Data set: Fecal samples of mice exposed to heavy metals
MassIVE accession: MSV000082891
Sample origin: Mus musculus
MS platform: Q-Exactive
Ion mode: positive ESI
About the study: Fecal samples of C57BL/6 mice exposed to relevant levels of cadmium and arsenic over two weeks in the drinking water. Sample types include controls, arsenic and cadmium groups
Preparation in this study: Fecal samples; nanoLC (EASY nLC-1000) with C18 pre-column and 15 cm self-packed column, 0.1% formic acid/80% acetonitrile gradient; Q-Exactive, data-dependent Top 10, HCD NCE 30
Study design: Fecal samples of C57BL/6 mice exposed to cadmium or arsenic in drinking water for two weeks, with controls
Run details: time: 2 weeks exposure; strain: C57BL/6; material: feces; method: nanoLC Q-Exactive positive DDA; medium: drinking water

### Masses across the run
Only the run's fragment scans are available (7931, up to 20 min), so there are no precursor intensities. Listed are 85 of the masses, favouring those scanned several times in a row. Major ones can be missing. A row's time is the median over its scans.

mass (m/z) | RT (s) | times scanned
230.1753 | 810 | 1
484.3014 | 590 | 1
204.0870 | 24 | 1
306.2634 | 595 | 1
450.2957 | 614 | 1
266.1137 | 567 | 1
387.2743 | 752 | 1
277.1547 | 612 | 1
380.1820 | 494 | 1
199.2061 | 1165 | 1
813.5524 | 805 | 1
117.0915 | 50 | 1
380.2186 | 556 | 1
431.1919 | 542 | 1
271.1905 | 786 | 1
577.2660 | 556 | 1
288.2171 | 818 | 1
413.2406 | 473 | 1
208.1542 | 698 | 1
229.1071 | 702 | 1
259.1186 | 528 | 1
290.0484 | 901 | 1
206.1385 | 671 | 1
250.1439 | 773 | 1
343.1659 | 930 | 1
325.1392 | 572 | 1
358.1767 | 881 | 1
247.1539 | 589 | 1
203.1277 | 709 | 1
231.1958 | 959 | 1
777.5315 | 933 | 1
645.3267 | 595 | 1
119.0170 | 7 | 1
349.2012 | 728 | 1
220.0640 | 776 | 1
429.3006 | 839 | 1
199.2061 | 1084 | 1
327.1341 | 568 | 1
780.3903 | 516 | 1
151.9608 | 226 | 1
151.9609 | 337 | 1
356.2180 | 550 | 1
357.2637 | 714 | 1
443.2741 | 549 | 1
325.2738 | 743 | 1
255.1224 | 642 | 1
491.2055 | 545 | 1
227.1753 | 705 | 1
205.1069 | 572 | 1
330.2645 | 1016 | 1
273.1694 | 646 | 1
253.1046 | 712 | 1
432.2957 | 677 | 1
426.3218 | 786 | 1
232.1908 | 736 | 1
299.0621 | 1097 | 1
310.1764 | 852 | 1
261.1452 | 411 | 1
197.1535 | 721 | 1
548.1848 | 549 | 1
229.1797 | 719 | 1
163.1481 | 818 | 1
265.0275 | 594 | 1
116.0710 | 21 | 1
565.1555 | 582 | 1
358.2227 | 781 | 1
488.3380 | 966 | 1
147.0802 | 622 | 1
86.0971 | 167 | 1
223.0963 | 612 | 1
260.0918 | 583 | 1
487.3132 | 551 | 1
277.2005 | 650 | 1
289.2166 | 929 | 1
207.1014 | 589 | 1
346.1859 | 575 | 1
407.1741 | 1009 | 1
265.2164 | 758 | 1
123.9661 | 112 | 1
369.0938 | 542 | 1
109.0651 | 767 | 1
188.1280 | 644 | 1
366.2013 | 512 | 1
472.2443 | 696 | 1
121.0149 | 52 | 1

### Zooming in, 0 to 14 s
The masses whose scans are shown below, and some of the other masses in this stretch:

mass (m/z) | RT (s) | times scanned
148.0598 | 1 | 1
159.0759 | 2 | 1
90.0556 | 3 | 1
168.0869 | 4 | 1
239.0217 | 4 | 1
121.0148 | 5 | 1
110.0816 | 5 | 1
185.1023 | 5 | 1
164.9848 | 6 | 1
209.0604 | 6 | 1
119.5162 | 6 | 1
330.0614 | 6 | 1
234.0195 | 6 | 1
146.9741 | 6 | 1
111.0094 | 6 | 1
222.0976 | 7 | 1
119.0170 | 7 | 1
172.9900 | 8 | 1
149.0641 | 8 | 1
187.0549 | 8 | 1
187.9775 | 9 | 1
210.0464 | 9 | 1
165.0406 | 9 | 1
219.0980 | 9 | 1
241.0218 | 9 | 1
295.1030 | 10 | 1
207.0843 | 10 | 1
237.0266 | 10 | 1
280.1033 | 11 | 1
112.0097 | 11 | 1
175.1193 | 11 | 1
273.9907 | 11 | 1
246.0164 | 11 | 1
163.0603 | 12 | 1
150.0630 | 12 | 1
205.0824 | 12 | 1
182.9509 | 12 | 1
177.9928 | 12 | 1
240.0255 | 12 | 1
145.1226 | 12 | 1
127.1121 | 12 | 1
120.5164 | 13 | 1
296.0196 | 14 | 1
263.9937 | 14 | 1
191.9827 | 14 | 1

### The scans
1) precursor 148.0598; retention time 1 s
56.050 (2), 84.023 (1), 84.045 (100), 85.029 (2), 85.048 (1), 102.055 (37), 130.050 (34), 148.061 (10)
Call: C5H9NO4, seen as [M+H]+. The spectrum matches glutamic acid, NC(CCC(=O)O)C(=O)O (MSI level 2).
Annotated peaks:
m/z 148.061 C5H10NO4+ (precursor)
m/z 130.050 C5H8NO3+ (loss of H2O)
m/z 102.055 C4H8NO2+ (loss of CH2O2)
m/z 85.029 C4H5O2+ (loss of CH5NO2)
m/z 84.045 C4H6NO+ (loss of CH2O2 + H2O)
m/z 56.050 C3H6N+ (loss of C2H4O4)

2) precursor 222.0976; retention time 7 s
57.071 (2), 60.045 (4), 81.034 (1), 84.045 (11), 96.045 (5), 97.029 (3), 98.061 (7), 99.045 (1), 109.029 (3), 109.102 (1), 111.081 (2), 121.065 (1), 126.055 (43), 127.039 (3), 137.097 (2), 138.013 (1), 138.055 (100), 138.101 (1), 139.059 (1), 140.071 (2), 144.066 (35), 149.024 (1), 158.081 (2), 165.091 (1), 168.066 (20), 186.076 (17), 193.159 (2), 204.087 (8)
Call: Level 2: N-acetylglucosamine | C8H15NO6 | [M+H]+ | CC(=O)NC1C(O)OC(CO)C(O)C1O The spectrum does not separate it from N-Acetyl-D-Mannosamine (CC(O)=NC(C=O)C(O)C(O)C(O)CO).
Annotated peaks:
m/z 204.087 C8H14NO5+ (loss of H2O)
m/z 186.076 C8H12NO4+ (loss of 2 H2O)
m/z 168.066 C8H10NO3+ (loss of 3 H2O)
m/z 144.066 C6H10NO3+ (loss of C2H6O3)
m/z 138.055 C7H8NO2+
m/z 127.039 C6H7O3+
m/z 126.055 C6H8NO2+
m/z 109.029 C6H5O2+
m/z 98.061 C5H8NO+ (loss of C3H8O5)
m/z 97.029 C5H5O2+
m/z 96.045 C5H6NO+
m/z 84.045 C4H6NO+ (loss of C4H10O5)
m/z 81.034 C5H5O+
m/z 60.045 C2H6NO+ (loss of C6H10O5)

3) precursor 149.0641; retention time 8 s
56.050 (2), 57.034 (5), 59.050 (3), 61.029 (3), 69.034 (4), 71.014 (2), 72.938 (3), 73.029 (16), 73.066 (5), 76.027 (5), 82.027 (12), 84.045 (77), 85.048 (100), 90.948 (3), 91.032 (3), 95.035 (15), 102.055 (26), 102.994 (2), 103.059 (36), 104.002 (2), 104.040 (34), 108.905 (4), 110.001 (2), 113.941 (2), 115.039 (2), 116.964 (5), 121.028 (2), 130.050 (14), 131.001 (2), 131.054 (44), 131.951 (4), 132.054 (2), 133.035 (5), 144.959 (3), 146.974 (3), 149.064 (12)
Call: The ion is C5H10NO4+. What was isolated is the M+1 isotope of that ion.

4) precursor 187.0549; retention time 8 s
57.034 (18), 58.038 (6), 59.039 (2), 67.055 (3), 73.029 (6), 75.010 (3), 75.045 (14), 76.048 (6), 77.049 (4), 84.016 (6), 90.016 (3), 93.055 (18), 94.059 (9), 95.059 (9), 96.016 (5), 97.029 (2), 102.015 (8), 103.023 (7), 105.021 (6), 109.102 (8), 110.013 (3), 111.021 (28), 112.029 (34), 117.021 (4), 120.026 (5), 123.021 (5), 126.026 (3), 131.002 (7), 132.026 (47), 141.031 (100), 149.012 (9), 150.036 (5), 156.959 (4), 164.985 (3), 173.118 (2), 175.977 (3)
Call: Fragments with one fitting formula: 75.045 C3H7O2+, 73.029 C3H5O2+, 57.034 C3H5O+.

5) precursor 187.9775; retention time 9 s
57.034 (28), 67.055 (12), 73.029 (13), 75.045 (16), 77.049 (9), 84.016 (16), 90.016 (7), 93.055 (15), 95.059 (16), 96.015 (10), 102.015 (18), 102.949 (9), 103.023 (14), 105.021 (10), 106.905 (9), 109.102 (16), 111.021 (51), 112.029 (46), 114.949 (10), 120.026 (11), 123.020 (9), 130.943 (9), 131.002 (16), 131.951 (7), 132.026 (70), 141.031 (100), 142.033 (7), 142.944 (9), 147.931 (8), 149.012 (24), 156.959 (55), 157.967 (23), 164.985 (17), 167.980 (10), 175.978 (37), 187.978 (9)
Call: Precursor loses CH2O to 157.967.

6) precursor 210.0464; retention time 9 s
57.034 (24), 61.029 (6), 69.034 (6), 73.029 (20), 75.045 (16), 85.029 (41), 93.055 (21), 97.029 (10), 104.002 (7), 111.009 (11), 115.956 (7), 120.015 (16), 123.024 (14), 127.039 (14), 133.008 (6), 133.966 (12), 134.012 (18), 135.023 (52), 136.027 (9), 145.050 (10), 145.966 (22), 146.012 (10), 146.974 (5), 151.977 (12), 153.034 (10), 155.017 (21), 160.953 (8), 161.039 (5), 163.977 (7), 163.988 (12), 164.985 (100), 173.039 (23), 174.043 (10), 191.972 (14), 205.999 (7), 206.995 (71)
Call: Likely metal adduct ion.

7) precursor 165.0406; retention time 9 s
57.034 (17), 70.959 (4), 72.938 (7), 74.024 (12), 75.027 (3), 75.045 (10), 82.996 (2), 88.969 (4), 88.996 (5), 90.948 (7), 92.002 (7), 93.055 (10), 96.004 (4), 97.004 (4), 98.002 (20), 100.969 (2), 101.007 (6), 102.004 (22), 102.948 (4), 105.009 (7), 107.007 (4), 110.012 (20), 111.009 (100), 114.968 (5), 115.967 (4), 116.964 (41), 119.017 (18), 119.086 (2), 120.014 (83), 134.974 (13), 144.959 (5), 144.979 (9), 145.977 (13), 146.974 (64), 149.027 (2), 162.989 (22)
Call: Precursor loses 3 H2O to 111.009. Fragments with one fitting formula: 93.055 C3H9O3+, 75.045 C3H7O2+, 74.024 C2H4NO2+, 57.034 C3H5O+.

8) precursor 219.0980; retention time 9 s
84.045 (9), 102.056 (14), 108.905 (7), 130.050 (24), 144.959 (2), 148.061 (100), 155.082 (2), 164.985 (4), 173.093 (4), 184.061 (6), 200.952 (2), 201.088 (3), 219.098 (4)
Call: Likely Alanine glutamate, CC(N)C(=O)NC(CCC(=O)O)C(=O)O or a close isomer (C8H14N2O5, [M+H]+). Likely class: Carboxylic acids and derivatives.
Annotated peaks:
m/z 219.098 C8H15N2O5+ (precursor)
m/z 184.061 C8H10NO4+ (loss of H2O + NH3)
m/z 173.093 C7H13N2O3+ (loss of CH2O2)
m/z 148.061 C5H10NO4+ (loss of C3H5NO)
m/z 130.050 C5H8NO3+ (loss of C3H7NO2)
m/z 102.056 C4H8NO2+ (loss of C4H7NO3)
m/z 84.045 C4H6NO+ (loss of C4H9NO4)

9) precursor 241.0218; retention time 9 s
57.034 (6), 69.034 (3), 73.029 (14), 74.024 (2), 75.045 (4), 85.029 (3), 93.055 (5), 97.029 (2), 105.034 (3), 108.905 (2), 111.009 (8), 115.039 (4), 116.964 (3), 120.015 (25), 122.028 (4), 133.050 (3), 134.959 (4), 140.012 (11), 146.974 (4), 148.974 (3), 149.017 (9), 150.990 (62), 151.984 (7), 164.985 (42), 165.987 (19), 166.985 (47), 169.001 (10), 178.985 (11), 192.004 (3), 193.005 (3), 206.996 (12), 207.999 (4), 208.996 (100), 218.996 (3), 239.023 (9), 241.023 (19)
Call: Precursor loses CH4O to 208.996. Fragments with one fitting formula: 73.029 C3H5O2+, 57.034 C3H5O+. Tentative formulas, best first: C5H10N2O7P+ 0.24.

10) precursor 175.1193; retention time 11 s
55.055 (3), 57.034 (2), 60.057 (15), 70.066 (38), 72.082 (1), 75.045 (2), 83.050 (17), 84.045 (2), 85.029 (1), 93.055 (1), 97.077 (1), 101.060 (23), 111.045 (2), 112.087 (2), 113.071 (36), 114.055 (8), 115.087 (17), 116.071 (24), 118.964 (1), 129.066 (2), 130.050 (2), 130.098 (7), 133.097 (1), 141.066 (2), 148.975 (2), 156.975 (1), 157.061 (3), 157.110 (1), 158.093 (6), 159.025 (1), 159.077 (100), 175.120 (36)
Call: The ion is C6H15N4O2+.
Annotated peaks:
m/z 175.120 C6H15N4O2+ (precursor)
m/z 158.093 C6H12N3O2+ (loss of NH3)
m/z 130.098 C5H12N3O+ (loss of CH3NO)
m/z 116.071 C5H10NO2+ (loss of CH5N3)
m/z 115.087 C5H11N2O+ (loss of CH4N2O)
m/z 114.055 C5H8NO2+ (loss of CH7N3)
m/z 113.071 C5H9N2O+ (loss of CH6N2O)
m/z 70.066 C4H8N+ (loss of C2H7N3O2)

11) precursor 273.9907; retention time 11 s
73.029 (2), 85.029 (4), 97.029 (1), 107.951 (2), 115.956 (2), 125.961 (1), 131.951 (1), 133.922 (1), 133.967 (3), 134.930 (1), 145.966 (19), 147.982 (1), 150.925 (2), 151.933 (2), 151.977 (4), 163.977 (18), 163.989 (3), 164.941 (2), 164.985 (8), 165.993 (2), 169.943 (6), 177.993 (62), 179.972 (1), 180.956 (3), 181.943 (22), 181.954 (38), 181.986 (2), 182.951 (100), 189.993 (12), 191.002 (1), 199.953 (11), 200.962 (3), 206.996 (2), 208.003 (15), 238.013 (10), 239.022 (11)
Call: Likely inorganic or metal-containing ion.

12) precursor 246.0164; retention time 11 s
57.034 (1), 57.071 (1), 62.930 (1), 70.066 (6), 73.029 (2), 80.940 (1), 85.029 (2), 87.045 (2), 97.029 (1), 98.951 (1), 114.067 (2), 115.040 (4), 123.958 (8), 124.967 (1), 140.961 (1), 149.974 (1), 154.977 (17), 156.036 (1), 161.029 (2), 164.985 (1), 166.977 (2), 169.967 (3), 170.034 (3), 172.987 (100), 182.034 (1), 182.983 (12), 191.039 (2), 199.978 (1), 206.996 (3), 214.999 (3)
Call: Fragments with one fitting formula: 70.066 C4H8N+. Tentative formulas, best first: C8H9NO6P+ 0.75; C9H9ClNO5+ 0.13. Top candidate: [M+H]+ of C8H8NO6P.

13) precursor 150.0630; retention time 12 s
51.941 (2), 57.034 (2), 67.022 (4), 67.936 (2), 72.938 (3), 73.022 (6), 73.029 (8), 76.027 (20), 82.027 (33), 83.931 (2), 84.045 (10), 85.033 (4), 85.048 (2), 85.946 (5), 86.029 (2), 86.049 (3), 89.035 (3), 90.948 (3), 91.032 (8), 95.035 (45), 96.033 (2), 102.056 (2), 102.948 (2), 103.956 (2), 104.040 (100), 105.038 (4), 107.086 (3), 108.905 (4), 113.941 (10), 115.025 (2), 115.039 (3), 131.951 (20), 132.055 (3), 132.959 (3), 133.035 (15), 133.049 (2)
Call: Fragments with one fitting formula: 84.045 C4H6NO+, 73.029 C3H5O2+.

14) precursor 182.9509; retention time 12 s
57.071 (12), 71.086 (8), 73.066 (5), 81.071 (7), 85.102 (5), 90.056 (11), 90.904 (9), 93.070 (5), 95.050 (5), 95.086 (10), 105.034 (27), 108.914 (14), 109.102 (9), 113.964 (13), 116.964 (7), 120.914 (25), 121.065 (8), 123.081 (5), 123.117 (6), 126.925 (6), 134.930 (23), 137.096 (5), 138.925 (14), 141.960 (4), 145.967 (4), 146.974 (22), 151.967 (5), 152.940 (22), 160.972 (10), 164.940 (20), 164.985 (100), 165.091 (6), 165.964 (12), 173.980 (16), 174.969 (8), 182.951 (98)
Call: Likely inorganic or metal-containing ion.

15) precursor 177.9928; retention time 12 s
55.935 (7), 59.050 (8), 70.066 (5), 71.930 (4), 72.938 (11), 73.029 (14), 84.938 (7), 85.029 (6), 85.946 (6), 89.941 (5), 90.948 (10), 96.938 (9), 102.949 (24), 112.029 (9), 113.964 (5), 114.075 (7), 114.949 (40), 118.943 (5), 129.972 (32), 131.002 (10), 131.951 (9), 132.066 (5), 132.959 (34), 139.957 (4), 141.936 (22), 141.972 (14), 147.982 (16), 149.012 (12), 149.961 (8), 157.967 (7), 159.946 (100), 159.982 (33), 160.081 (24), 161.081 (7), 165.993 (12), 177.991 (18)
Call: Likely inorganic or metal-containing ion.

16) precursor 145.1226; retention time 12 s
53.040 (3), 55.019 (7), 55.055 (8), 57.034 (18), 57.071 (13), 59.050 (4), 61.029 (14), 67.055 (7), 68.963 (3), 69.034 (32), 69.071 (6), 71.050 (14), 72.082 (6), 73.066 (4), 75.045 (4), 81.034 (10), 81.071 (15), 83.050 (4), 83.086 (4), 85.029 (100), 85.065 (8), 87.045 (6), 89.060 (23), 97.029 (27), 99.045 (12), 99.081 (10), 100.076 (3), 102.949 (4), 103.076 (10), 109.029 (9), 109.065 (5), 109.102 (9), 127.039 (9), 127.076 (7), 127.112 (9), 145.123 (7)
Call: Ion C8H17O2+, likely [M+H]+ of C8H16O2; structure open. Much of the strong signal is not assigned to this ion.

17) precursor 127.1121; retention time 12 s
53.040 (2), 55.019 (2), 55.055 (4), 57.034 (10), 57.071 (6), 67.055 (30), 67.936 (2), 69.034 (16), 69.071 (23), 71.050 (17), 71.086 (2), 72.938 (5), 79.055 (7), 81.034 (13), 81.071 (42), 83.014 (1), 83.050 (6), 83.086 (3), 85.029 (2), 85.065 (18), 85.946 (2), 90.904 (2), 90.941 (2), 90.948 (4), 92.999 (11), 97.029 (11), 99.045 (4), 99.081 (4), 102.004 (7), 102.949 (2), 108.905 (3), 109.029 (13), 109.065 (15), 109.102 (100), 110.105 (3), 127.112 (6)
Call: Ion C8H15O+, likely [M+H]+ of C8H14O; structure open.
Annotated peaks:
m/z 127.112 C8H15O+ (precursor)
m/z 109.102 C8H13+ (loss of H2O)
m/z 99.081 C6H11O+ (loss of C2H4)
m/z 85.065 C5H9O+ (loss of C3H6)
m/z 83.050 C5H7O+ (loss of C3H8)
m/z 81.071 C6H9+ (loss of C2H6O)
m/z 79.055 C6H7+
m/z 71.050 C4H7O+ (loss of C4H8)
m/z 69.071 C5H9+ (loss of C3H6O)
m/z 69.034 C4H5O+ (loss of C4H10)
m/z 67.055 C5H7+ (loss of C3H8O)
m/z 57.071 C4H9+ (loss of C4H6O)
m/z 57.034 C3H5O+ (loss of C5H10)
m/z 55.055 C4H7+ (loss of C4H8O)

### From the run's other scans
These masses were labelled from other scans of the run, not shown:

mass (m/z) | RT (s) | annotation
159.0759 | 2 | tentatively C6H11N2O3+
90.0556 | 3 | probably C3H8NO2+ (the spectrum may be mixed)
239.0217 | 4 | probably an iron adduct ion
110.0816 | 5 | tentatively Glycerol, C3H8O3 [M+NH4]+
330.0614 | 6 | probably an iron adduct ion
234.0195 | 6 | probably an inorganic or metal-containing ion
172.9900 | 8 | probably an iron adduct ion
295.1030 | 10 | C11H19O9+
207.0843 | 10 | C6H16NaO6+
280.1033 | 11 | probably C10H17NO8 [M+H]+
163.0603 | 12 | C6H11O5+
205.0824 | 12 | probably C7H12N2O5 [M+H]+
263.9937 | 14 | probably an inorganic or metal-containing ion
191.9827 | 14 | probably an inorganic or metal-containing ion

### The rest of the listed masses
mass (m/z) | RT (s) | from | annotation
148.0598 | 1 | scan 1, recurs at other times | putatively glutamic acid, C5H9NO4 [M+H]+ (perhaps background, or a peak's tail)
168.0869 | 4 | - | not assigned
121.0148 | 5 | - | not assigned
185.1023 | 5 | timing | probably [2M+H]+ of the molecule that gives 110.0816 (tentatively Glycerol)
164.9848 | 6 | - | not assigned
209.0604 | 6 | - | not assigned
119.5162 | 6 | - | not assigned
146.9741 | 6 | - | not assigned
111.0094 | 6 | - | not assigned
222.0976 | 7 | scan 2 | putatively N-acetylglucosamine or an isomer, C8H15NO6 [M+H]+
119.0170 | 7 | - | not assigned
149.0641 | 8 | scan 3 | perhaps an isotope peak of C5H10NO4+
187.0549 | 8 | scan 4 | not assigned
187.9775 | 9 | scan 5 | not assigned
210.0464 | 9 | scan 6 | probably a metal adduct ion
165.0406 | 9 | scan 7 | not assigned
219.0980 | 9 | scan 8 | likely Alanine glutamate or an isomer, C8H14N2O5 [M+H]+
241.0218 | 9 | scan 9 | not assigned
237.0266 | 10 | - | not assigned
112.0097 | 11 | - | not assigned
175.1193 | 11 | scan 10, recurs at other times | C6H15N4O2+ (perhaps background, or a peak's tail)
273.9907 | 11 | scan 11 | probably an inorganic or metal-containing ion
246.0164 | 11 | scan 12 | not assigned
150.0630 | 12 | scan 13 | not assigned
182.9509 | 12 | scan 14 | probably an inorganic or metal-containing ion
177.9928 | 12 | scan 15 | probably an inorganic or metal-containing ion
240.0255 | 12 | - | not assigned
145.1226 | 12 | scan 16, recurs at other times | probably C8H16O2 [M+H]+ (the spectrum may be mixed) (perhaps background, or a peak's tail)
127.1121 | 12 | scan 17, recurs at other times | probably C8H14O [M+H]+ (perhaps background, or a peak's tail)
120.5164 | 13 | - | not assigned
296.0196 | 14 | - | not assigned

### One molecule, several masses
- At 5 s, 2 masses probably come from one molecule, tentatively Glycerol (C3H8O3): 110.0816 [M+NH4]+ and 185.1023 [2M+H]+.